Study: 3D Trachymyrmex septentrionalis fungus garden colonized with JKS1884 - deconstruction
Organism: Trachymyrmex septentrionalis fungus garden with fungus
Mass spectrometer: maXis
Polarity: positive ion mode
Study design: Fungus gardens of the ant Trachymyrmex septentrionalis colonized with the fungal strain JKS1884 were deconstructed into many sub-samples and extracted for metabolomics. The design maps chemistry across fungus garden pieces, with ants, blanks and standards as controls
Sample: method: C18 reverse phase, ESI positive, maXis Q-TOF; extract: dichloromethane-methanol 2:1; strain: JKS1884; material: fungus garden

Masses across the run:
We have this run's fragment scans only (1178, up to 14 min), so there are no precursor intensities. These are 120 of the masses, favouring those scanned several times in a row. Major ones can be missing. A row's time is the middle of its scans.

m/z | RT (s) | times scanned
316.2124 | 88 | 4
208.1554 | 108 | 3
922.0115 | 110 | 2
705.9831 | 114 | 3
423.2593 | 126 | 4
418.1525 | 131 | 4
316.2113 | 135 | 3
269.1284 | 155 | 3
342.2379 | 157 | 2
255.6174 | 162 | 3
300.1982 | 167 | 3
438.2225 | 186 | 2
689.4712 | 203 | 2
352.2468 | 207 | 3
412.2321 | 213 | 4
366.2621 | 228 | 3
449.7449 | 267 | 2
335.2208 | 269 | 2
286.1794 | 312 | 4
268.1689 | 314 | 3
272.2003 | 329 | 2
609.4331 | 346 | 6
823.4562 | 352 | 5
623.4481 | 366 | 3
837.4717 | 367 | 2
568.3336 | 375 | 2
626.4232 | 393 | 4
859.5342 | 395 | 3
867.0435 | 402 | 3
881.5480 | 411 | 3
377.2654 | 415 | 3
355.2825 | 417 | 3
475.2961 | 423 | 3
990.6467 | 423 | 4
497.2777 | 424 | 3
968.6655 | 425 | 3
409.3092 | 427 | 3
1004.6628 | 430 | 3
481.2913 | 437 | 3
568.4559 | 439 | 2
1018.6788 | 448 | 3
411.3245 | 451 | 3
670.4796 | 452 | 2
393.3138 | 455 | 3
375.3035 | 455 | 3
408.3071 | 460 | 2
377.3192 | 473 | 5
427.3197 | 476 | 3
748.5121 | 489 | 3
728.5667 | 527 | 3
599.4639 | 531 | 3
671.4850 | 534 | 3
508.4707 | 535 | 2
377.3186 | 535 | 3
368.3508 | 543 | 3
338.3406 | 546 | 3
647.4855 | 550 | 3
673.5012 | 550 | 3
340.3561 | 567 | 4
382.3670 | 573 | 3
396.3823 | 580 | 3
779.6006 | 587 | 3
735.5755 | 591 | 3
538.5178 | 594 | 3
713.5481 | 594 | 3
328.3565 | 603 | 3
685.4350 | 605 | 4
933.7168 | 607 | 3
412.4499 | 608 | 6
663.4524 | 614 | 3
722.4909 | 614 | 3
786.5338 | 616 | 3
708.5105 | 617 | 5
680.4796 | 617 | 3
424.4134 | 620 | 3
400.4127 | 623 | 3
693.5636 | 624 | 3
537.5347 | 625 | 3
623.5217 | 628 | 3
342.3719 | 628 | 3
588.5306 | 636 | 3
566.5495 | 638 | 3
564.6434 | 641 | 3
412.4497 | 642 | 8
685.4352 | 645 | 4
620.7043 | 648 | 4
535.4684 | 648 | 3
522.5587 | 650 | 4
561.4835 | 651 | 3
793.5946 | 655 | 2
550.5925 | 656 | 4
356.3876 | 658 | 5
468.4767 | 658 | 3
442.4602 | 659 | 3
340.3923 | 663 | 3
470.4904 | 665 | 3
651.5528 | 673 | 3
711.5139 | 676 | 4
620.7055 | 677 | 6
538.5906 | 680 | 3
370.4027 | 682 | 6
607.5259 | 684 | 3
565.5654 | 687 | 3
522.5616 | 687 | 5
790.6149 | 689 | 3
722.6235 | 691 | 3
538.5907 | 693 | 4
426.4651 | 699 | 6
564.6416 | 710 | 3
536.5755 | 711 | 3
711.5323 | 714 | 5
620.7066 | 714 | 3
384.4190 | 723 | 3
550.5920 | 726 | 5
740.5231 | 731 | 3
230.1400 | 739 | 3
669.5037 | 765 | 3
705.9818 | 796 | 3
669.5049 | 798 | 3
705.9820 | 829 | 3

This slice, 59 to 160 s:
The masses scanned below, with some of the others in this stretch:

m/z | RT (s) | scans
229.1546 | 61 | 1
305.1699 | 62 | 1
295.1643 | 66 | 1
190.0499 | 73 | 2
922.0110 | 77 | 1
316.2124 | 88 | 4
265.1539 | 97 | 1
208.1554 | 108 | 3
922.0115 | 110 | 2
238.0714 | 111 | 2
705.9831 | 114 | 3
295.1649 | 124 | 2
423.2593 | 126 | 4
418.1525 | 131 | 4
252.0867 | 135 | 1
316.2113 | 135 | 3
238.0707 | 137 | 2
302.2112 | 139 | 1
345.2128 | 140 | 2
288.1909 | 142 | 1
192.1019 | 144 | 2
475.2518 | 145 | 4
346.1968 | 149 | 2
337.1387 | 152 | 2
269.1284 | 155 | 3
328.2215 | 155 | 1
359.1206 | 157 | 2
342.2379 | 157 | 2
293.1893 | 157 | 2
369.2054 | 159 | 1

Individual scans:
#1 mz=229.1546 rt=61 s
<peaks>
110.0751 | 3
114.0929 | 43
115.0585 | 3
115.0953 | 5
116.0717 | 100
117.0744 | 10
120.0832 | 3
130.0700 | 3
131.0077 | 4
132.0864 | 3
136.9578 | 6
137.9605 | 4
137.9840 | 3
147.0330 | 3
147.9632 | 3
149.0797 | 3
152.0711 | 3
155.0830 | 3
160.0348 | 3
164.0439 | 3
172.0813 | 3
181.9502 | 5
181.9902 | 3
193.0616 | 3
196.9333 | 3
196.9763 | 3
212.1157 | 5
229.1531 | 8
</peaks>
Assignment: Ion formula probably C11H21N2O3+. The call may need more than this one scan.

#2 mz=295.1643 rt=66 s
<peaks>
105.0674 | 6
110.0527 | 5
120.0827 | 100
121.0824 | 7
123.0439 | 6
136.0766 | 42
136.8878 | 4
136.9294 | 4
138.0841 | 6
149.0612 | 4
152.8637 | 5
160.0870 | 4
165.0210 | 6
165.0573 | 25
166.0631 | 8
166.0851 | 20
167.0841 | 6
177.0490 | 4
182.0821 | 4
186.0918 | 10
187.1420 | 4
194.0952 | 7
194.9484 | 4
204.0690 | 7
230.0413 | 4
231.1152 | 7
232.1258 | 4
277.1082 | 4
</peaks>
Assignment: Ion formula probably C15H23N2O4+. The call may need more than this one scan. Much of the strong signal is not assigned to this ion.

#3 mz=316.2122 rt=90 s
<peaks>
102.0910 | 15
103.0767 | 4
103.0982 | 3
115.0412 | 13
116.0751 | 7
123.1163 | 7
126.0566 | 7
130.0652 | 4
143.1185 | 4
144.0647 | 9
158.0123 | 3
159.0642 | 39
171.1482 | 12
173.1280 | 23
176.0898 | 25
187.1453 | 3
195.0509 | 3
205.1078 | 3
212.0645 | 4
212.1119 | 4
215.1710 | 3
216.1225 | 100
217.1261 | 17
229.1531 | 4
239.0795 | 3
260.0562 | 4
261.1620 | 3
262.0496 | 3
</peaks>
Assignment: C16H30NO5+; most likely C16H29NO5 as [M+H]+. No structure assigned.
Annotated peaks: m/z 102.0910 C5H12NO+ | m/z 115.0412 C8H5N+• | m/z 123.1163 C9H15+ | m/z 144.0647 C6H10NO3+ | m/z 159.0642 C7H11O4+ | m/z 216.1225 C10H18NO4+
Ranked candidates for C16H29NO5 [M+H]+: COC(=O)CCC(=O)OCCN1C(C)(C)CC(O)CC1(C)C (0.38) | C=C(CC(=O)OC)OOCCN1C(C)(C)CC(O)CC1(C)C (0.05) | not listed (0.57)

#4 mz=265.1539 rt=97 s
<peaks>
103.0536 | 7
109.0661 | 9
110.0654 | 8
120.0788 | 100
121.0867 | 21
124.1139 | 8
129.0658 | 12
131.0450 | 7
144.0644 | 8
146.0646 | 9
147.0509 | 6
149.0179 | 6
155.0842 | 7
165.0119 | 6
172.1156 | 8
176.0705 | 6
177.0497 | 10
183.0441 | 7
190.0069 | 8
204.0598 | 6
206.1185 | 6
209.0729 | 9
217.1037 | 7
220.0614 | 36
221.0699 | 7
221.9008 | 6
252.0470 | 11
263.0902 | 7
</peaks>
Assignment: C14H21N2O3+; most likely C14H20N2O3 as [M+H]+. No structure assigned. Class: Carboxylic acids and derivatives.
Annotated peaks: m/z 103.0536 C8H7+ | m/z 121.0867 C5H13O3+ | m/z 129.0658 C5H9N2O2+ | m/z 131.0450 C4H7N2O3+ | m/z 176.0705 C10H10NO2+ loss of C4H11NO | m/z 206.1185 C12H16NO2+ loss of C2H5NO
Ranked candidates for C14H20N2O3 [M+H]+: 2-(butylcarbamoylamino)-3-phenylpropanoic acid, CCCCNC(=O)NC(Cc1ccccc1)C(=O)O (0.14) | Phenylalanylvaline, CC(C)C(NC(=O)C(N)Cc1ccccc1)C(=O)O (0.11) | not listed (0.75)

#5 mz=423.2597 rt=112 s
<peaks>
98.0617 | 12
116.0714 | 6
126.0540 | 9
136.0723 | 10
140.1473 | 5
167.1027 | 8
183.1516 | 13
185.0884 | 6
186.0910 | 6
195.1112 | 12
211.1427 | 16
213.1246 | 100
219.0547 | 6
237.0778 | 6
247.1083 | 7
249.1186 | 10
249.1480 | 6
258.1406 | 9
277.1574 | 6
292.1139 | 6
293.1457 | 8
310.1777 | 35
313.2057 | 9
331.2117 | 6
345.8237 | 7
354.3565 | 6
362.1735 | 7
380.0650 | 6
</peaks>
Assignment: Ion formula probably C21H35N4O5+.
Annotated peaks: m/z 116.0714 C5H10NO2+ | m/z 126.0540 C6H8NO2+ | m/z 136.0723 C3H10N3O3+ | m/z 167.1027 C5H15N2O4+ | m/z 186.0910 C12H12NO+ | m/z 213.1246 C10H17N2O3+ | m/z 247.1083 C13H15N2O3+ | m/z 249.1186 C8H17N4O5+ | m/z 249.1480 C15H21O3+ | m/z 331.2117 C18H27N4O2+ loss of C3H8O3
Ranked candidates for C21H34N4O5 [M+H]+: CCC(C)C(N)C(=O)N1CCCC1C(=O)N1CCCC1C(=O)N1CCCC1C(=O)O (in silico) (0.05) | CC(C)CC(N)C(=O)N1CCCC1C(=O)N1CCCC1C(=O)N1CCCC1C(=O)O (in silico) (0.05) | not listed (0.90)

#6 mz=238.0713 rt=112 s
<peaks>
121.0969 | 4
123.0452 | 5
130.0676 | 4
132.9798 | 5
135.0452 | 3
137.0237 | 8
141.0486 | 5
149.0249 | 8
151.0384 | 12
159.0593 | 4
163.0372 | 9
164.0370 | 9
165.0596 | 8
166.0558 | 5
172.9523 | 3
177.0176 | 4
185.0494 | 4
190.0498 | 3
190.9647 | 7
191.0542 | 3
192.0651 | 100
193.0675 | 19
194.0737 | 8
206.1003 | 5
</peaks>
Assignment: Ion formula probably C11H12NO5+. This scan alone may not settle the call.
Annotated peaks: m/z 137.0237 C7H5O3+ | m/z 151.0384 C8H7O3+ loss of C3H5NO2 | m/z 177.0176 C9H5O4+ loss of C2H7NO | m/z 192.0651 C10H10NO3+ loss of CH2O2

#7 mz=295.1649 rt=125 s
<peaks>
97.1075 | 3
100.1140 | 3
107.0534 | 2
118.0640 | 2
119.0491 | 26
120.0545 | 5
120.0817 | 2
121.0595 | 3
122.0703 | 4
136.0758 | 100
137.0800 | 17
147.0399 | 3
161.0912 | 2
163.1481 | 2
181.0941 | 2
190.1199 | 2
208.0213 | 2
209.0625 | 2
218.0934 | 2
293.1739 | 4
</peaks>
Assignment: [M+H]+ of C15H22N2O4: H-Tyr-Leu-OH, CC(C)CC(NC(=O)C(N)Cc1ccc(O)cc1)C(=O)O, or an isomer much like it. Class: Carboxylic acids and derivatives.
Annotated peaks: m/z 119.0491 C8H7O+ | m/z 136.0758 C8H10NO+
Ranked candidates for C15H22N2O4 [M+H]+: H-Tyr-Leu-OH, CC(C)CC(NC(=O)C(N)Cc1ccc(O)cc1)C(=O)O (0.39) | H-Tyr-Ile-OH, CCC(C)C(NC(=O)C(N)Cc1ccc(O)cc1)C(=O)O (0.09) | not listed (0.52)

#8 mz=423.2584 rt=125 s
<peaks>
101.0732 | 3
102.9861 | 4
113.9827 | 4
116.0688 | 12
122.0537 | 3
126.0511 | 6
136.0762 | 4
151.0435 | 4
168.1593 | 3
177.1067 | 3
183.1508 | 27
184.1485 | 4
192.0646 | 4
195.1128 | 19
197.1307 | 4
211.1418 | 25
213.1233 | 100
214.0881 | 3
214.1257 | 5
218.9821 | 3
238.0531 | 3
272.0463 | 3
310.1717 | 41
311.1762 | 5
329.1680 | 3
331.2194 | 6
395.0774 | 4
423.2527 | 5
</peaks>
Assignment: C21H35N4O5+; most likely C21H34N4O5 as [M+H]+. No structure assigned. Class: Polypeptides. This scan alone may not settle the call.
Annotated peaks: m/z 192.0646 C10H10NO3+ | m/z 195.1128 C10H15N2O2+ | m/z 213.1233 C10H17N2O3+
Ranked candidates for C21H34N4O5 [M+H]+: CC(C)CC(N)C(=O)N1CCCC1C(=O)N1CCCC1C(=O)N1CCCC1C(=O)O (in silico) (0.09) | CCC(C)C(N)C(=O)N1CCCC1C(=O)N1CCCC1C(=O)N1CCCC1C(=O)O (in silico) (0.08) | not listed (0.83)

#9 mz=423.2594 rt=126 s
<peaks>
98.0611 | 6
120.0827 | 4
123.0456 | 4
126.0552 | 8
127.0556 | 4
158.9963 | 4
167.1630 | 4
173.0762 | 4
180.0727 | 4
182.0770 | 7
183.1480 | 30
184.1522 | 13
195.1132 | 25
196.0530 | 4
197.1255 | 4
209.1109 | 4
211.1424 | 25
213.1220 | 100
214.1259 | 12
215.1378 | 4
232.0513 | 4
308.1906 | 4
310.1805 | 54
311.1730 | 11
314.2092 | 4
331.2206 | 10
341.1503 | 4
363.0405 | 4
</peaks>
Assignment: Ion formula C21H35N4O5+; adduct and structure open. This scan alone may not settle the call.

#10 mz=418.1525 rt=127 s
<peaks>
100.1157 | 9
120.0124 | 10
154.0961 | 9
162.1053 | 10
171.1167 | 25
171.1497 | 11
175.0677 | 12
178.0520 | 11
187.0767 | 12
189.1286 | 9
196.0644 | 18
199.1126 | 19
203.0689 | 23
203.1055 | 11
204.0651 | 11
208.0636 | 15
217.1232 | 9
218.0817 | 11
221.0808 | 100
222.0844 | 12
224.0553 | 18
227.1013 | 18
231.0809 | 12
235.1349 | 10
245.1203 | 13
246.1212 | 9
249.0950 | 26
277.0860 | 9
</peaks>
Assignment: By mass alone: 171.1497 C9H19N2O+, 171.1167 C13H15+.

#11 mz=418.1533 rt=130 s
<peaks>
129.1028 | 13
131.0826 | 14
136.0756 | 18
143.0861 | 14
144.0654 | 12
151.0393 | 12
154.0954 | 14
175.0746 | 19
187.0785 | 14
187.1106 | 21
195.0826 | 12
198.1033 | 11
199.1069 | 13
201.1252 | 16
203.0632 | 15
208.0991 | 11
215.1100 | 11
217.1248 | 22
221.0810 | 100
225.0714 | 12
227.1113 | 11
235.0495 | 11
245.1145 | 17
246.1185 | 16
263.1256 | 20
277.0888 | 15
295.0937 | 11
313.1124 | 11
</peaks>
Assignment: By mass alone: 144.0654 C6H10NO3+, 143.0861 C11H11+, 129.1028 C6H13N2O+.

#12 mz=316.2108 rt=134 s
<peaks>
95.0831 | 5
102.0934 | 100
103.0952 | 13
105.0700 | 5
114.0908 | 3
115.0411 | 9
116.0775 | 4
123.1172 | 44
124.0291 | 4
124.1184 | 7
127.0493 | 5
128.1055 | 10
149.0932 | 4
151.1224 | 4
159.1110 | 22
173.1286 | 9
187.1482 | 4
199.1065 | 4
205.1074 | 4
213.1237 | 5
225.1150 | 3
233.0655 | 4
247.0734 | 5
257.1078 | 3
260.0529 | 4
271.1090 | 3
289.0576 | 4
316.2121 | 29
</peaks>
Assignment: Ion formula C16H30NO5+; adduct and structure open. This scan alone may not settle the call. Much of the strong signal is not assigned to this ion.

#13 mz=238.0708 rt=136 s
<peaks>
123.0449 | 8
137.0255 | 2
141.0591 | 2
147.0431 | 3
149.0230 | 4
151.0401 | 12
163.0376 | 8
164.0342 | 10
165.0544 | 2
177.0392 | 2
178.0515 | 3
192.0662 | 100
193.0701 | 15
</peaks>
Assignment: C11H12NO5+; most likely C11H11NO5 as [M+H]+. No structure assigned. Class: Carboxylic acids and derivatives.
Annotated peaks: m/z 123.0449 C7H7O2+ | m/z 164.0342 C8H6NO3+ loss of C3H6O2 | m/z 192.0662 C10H10NO3+ loss of CH2O2
Ranked candidates for C11H11NO5 [M+H]+: CC(C(=O)O)N1Cc2c(O)cc(O)cc2C1=O (in silico) (0.19) | not listed (0.81)

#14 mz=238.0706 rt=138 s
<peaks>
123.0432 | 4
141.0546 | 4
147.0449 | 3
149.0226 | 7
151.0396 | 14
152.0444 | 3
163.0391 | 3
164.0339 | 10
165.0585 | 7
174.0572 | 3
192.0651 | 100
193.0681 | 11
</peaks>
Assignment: C11H12NO5+; most likely C11H11NO5 as [M+H]+. No structure assigned. Class: Carboxylic acids and derivatives.
Annotated peaks: m/z 123.0432 C7H7O2+ | m/z 149.0226 C8H5O3+ loss of C3H7NO2 | m/z 151.0396 C8H7O3+ loss of C3H5NO2 | m/z 164.0339 C8H6NO3+ loss of C3H6O2 | m/z 192.0651 C10H10NO3+ loss of CH2O2
Ranked candidates for C11H11NO5 [M+H]+: CC(C(=O)O)N1Cc2c(O)cc(O)cc2C1=O (in silico) (0.19) | not listed (0.81)

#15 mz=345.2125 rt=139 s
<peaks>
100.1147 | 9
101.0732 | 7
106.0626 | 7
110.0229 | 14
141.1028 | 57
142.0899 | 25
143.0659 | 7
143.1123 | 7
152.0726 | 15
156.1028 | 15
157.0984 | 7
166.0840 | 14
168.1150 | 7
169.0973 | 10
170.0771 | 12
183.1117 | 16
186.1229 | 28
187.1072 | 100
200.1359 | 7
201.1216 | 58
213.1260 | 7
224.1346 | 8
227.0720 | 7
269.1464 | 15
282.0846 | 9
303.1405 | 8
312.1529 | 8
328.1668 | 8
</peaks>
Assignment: Ion formula probably C15H29N4O5+.
Annotated peaks: m/z 110.0229 C5H4NO2+ | m/z 141.1028 C7H13N2O+ | m/z 156.1028 C8H14NO2+ | m/z 169.0973 C8H13N2O2+ | m/z 170.0771 C3H12N3O5+ | m/z 186.1229 C8H16N3O2+ | m/z 187.1072 C8H15N2O3+

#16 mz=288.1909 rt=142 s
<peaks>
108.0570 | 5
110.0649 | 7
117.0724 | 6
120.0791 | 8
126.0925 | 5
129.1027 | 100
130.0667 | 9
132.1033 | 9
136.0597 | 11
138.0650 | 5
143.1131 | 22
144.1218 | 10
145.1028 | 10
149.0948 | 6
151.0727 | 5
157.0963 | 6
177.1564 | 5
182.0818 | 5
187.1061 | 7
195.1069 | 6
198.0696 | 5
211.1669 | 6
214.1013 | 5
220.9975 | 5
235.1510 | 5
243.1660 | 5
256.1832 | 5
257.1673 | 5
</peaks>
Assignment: C13H26N3O4+; most likely C13H25N3O4 as [M+H]+. No structure assigned. Class: Carboxylic acids and derivatives.
Annotated peaks: m/z 129.1027 C6H13N2O+ | m/z 136.0597 C4H10NO4+ | m/z 157.0963 C7H13N2O2+
Ranked candidates for C13H25N3O4 [M+H]+: Gly-Val-Ile, CCC(C)C(NC(=O)C(NC(=O)CN)C(C)C)C(=O)O (0.07) | Gly-Val-Leu, CC(C)CC(NC(=O)C(NC(=O)CN)C(C)C)C(=O)O (0.05) | not listed (0.88)

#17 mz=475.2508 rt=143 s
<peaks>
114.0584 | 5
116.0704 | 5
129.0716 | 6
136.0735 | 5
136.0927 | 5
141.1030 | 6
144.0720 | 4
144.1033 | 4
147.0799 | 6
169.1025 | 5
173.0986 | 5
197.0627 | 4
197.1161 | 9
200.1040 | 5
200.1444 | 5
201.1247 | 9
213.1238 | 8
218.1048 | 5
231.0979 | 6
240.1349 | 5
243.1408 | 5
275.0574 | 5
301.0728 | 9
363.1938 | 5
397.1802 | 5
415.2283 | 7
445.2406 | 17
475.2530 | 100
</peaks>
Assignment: Neutral losses: CH2O to 445.2406. By mass alone: 141.1030 C7H13N2O+, 116.0704 C5H10NO2+.

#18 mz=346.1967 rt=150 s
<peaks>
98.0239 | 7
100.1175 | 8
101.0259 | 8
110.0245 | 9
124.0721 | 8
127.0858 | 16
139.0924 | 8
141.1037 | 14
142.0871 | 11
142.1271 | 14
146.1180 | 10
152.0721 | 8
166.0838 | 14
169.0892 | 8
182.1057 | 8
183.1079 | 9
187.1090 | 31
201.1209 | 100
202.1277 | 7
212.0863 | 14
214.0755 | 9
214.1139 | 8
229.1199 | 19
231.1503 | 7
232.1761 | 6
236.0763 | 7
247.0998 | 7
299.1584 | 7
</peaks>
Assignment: Ion formula probably C15H28N3O6+.

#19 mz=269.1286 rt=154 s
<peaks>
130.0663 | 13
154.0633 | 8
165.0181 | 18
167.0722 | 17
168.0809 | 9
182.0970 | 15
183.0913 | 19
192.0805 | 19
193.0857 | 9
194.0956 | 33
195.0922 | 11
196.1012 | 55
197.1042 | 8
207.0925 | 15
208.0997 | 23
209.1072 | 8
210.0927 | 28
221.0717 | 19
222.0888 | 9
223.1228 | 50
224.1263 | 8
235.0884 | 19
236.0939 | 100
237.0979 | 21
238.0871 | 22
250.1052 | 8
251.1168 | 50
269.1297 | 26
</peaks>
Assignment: C16H17N2O2+; most likely C16H16N2O2 as [M+H]+. No structure assigned.
Annotated peaks: m/z 167.0722 C12H9N+• | m/z 168.0809 C12H10N+ | m/z 182.0970 C13H12N+ loss of C3H5NO2 | m/z 183.0913 C12H11N2+ loss of C4H6O2 | m/z 192.0805 C14H10N+ loss of C2H7NO2 | m/z 194.0956 C14H12N+ loss of C2H5NO2 | m/z 195.0922 C13H11N2+ loss of C3H6O2 | m/z 207.0925 C14H11N2+ loss of C2H6O2 | m/z 208.0997 C14H12N2+• | m/z 209.1072 C14H13N2+ loss of C2H4O2 | m/z 221.0717 C14H9N2O+ | m/z 223.1228 C15H15N2+ loss of CH2O2 | m/z 236.0939 C15H12N2O+• | m/z 238.0871 C15H12NO2+ loss of CH5N | m/z 251.1168 C16H15N2O+ loss of H2O | m/z 269.1297 precursor
Ranked candidates for C16H16N2O2 [M+H]+: Rugulovasine B, CNC1Cc2c[nH]c3cccc(c23)C12C=C(C)C(=O)O2 (0.29) | CC1=CC2(O)c3cccc4[nH]cc(c34)CC2N(C)C1=O (0.08) | not listed (0.63)

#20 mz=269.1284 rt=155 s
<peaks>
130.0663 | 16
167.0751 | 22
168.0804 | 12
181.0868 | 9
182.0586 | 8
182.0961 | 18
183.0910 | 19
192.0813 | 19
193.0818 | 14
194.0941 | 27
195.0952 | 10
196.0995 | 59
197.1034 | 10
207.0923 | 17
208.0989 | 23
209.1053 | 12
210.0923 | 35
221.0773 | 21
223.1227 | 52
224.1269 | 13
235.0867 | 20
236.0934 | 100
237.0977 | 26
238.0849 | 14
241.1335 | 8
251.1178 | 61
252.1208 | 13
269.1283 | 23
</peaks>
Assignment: C16H17N2O2+; most likely C16H16N2O2 as [M+H]+. No structure assigned.
Annotated peaks: m/z 168.0804 C12H10N+ | m/z 182.0961 C13H12N+ loss of C3H5NO2 | m/z 183.0910 C12H11N2+ loss of C4H6O2 | m/z 192.0813 C14H10N+ loss of C2H7NO2 | m/z 196.0995 C13H12N2+• | m/z 207.0923 C14H11N2+ loss of C2H6O2 | m/z 208.0989 C14H12N2+• | m/z 210.0923 C14H12NO+ loss of C2H5NO | m/z 223.1227 C15H15N2+ loss of CH2O2 | m/z 235.0867 C15H11N2O+ | m/z 236.0934 C15H12N2O+• | m/z 241.1335 C15H17N2O+ loss of CO | m/z 251.1178 C16H15N2O+ loss of H2O | m/z 269.1283 precursor
Ranked candidates for C16H16N2O2 [M+H]+: Rugulovasine B, CNC1Cc2c[nH]c3cccc(c23)C12C=C(C)C(=O)O2 (0.29) | CC1=CC2(O)c3cccc4[nH]cc(c34)CC2N(C)C1=O (0.08) | not listed (0.63)

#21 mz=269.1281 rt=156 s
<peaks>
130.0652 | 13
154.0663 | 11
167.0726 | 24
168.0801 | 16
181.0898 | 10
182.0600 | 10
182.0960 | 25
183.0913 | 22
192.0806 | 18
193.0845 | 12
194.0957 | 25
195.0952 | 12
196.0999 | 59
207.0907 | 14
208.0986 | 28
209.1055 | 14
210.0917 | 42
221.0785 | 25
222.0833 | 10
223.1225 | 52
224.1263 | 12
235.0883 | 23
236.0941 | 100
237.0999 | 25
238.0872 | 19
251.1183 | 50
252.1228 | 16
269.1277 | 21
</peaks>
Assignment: C16H17N2O2+; most likely C16H16N2O2 as [M+H]+. No structure assigned.
Annotated peaks: m/z 130.0652 C9H8N+ | m/z 167.0726 C12H9N+• | m/z 168.0801 C12H10N+ | m/z 182.0600 C12H8NO+ loss of C4H9NO | m/z 182.0960 C13H12N+ loss of C3H5NO2 | m/z 183.0913 C12H11N2+ loss of C4H6O2 | m/z 192.0806 C14H10N+ loss of C2H7NO2 | m/z 194.0957 C14H12N+ loss of C2H5NO2 | m/z 196.0999 C13H12N2+• | m/z 207.0907 C14H11N2+ loss of C2H6O2 | m/z 208.0986 C14H12N2+• | m/z 210.0917 C14H12NO+ loss of C2H5NO | m/z 223.1225 C15H15N2+ loss of CH2O2 | m/z 236.0941 C15H12N2O+• | m/z 238.0872 C15H12NO2+ loss of CH5N | m/z 251.1183 C16H15N2O+ loss of H2O | m/z 269.1277 precursor
Ranked candidates for C16H16N2O2 [M+H]+: Rugulovasine B, CNC1Cc2c[nH]c3cccc(c23)C12C=C(C)C(=O)O2 (0.29) | CC1=CC2(O)c3cccc4[nH]cc(c34)CC2N(C)C1=O (0.08) | not listed (0.63)

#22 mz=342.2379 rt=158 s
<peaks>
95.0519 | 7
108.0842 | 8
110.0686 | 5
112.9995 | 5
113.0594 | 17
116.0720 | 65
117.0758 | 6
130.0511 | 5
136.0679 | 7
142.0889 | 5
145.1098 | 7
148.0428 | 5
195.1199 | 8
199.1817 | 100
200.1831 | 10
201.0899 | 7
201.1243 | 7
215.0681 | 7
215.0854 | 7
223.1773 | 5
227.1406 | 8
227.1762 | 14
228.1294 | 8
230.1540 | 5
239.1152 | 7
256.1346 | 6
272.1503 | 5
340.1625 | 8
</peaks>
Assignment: C17H32N3O4+; most likely C17H31N3O4 as [M+H]+. No structure assigned.

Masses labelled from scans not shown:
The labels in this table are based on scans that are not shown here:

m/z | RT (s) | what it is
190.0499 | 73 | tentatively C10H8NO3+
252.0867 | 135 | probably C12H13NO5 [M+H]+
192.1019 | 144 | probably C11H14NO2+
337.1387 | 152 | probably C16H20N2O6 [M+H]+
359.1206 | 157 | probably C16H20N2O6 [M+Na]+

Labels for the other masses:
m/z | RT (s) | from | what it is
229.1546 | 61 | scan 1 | tentatively C11H21N2O3+
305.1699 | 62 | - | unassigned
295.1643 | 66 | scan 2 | tentatively C15H23N2O4+ (the spectrum may be mixed)
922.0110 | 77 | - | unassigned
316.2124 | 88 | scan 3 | probably C16H29NO5 [M+H]+
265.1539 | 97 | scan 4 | probably C14H20N2O3 [M+H]+
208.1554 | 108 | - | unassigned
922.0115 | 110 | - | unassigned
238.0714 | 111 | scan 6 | tentatively C11H12NO5+
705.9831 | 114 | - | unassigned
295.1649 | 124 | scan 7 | H-Tyr-Leu-OH or an isomer, C15H22N2O4 [M+H]+
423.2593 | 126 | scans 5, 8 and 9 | probably C21H34N4O5 [M+H]+
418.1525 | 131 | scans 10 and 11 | unassigned
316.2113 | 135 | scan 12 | probably C16H30NO5+ (the spectrum may be mixed)
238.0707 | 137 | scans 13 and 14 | probably C11H11NO5 [M+H]+
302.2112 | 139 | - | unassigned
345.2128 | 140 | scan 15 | tentatively C15H29N4O5+
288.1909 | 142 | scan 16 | probably C13H25N3O4 [M+H]+
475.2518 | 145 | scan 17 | unassigned
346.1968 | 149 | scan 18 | tentatively C15H28N3O6+
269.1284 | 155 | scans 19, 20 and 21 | probably C16H16N2O2 [M+H]+
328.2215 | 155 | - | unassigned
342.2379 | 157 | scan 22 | probably C17H31N3O4 [M+H]+
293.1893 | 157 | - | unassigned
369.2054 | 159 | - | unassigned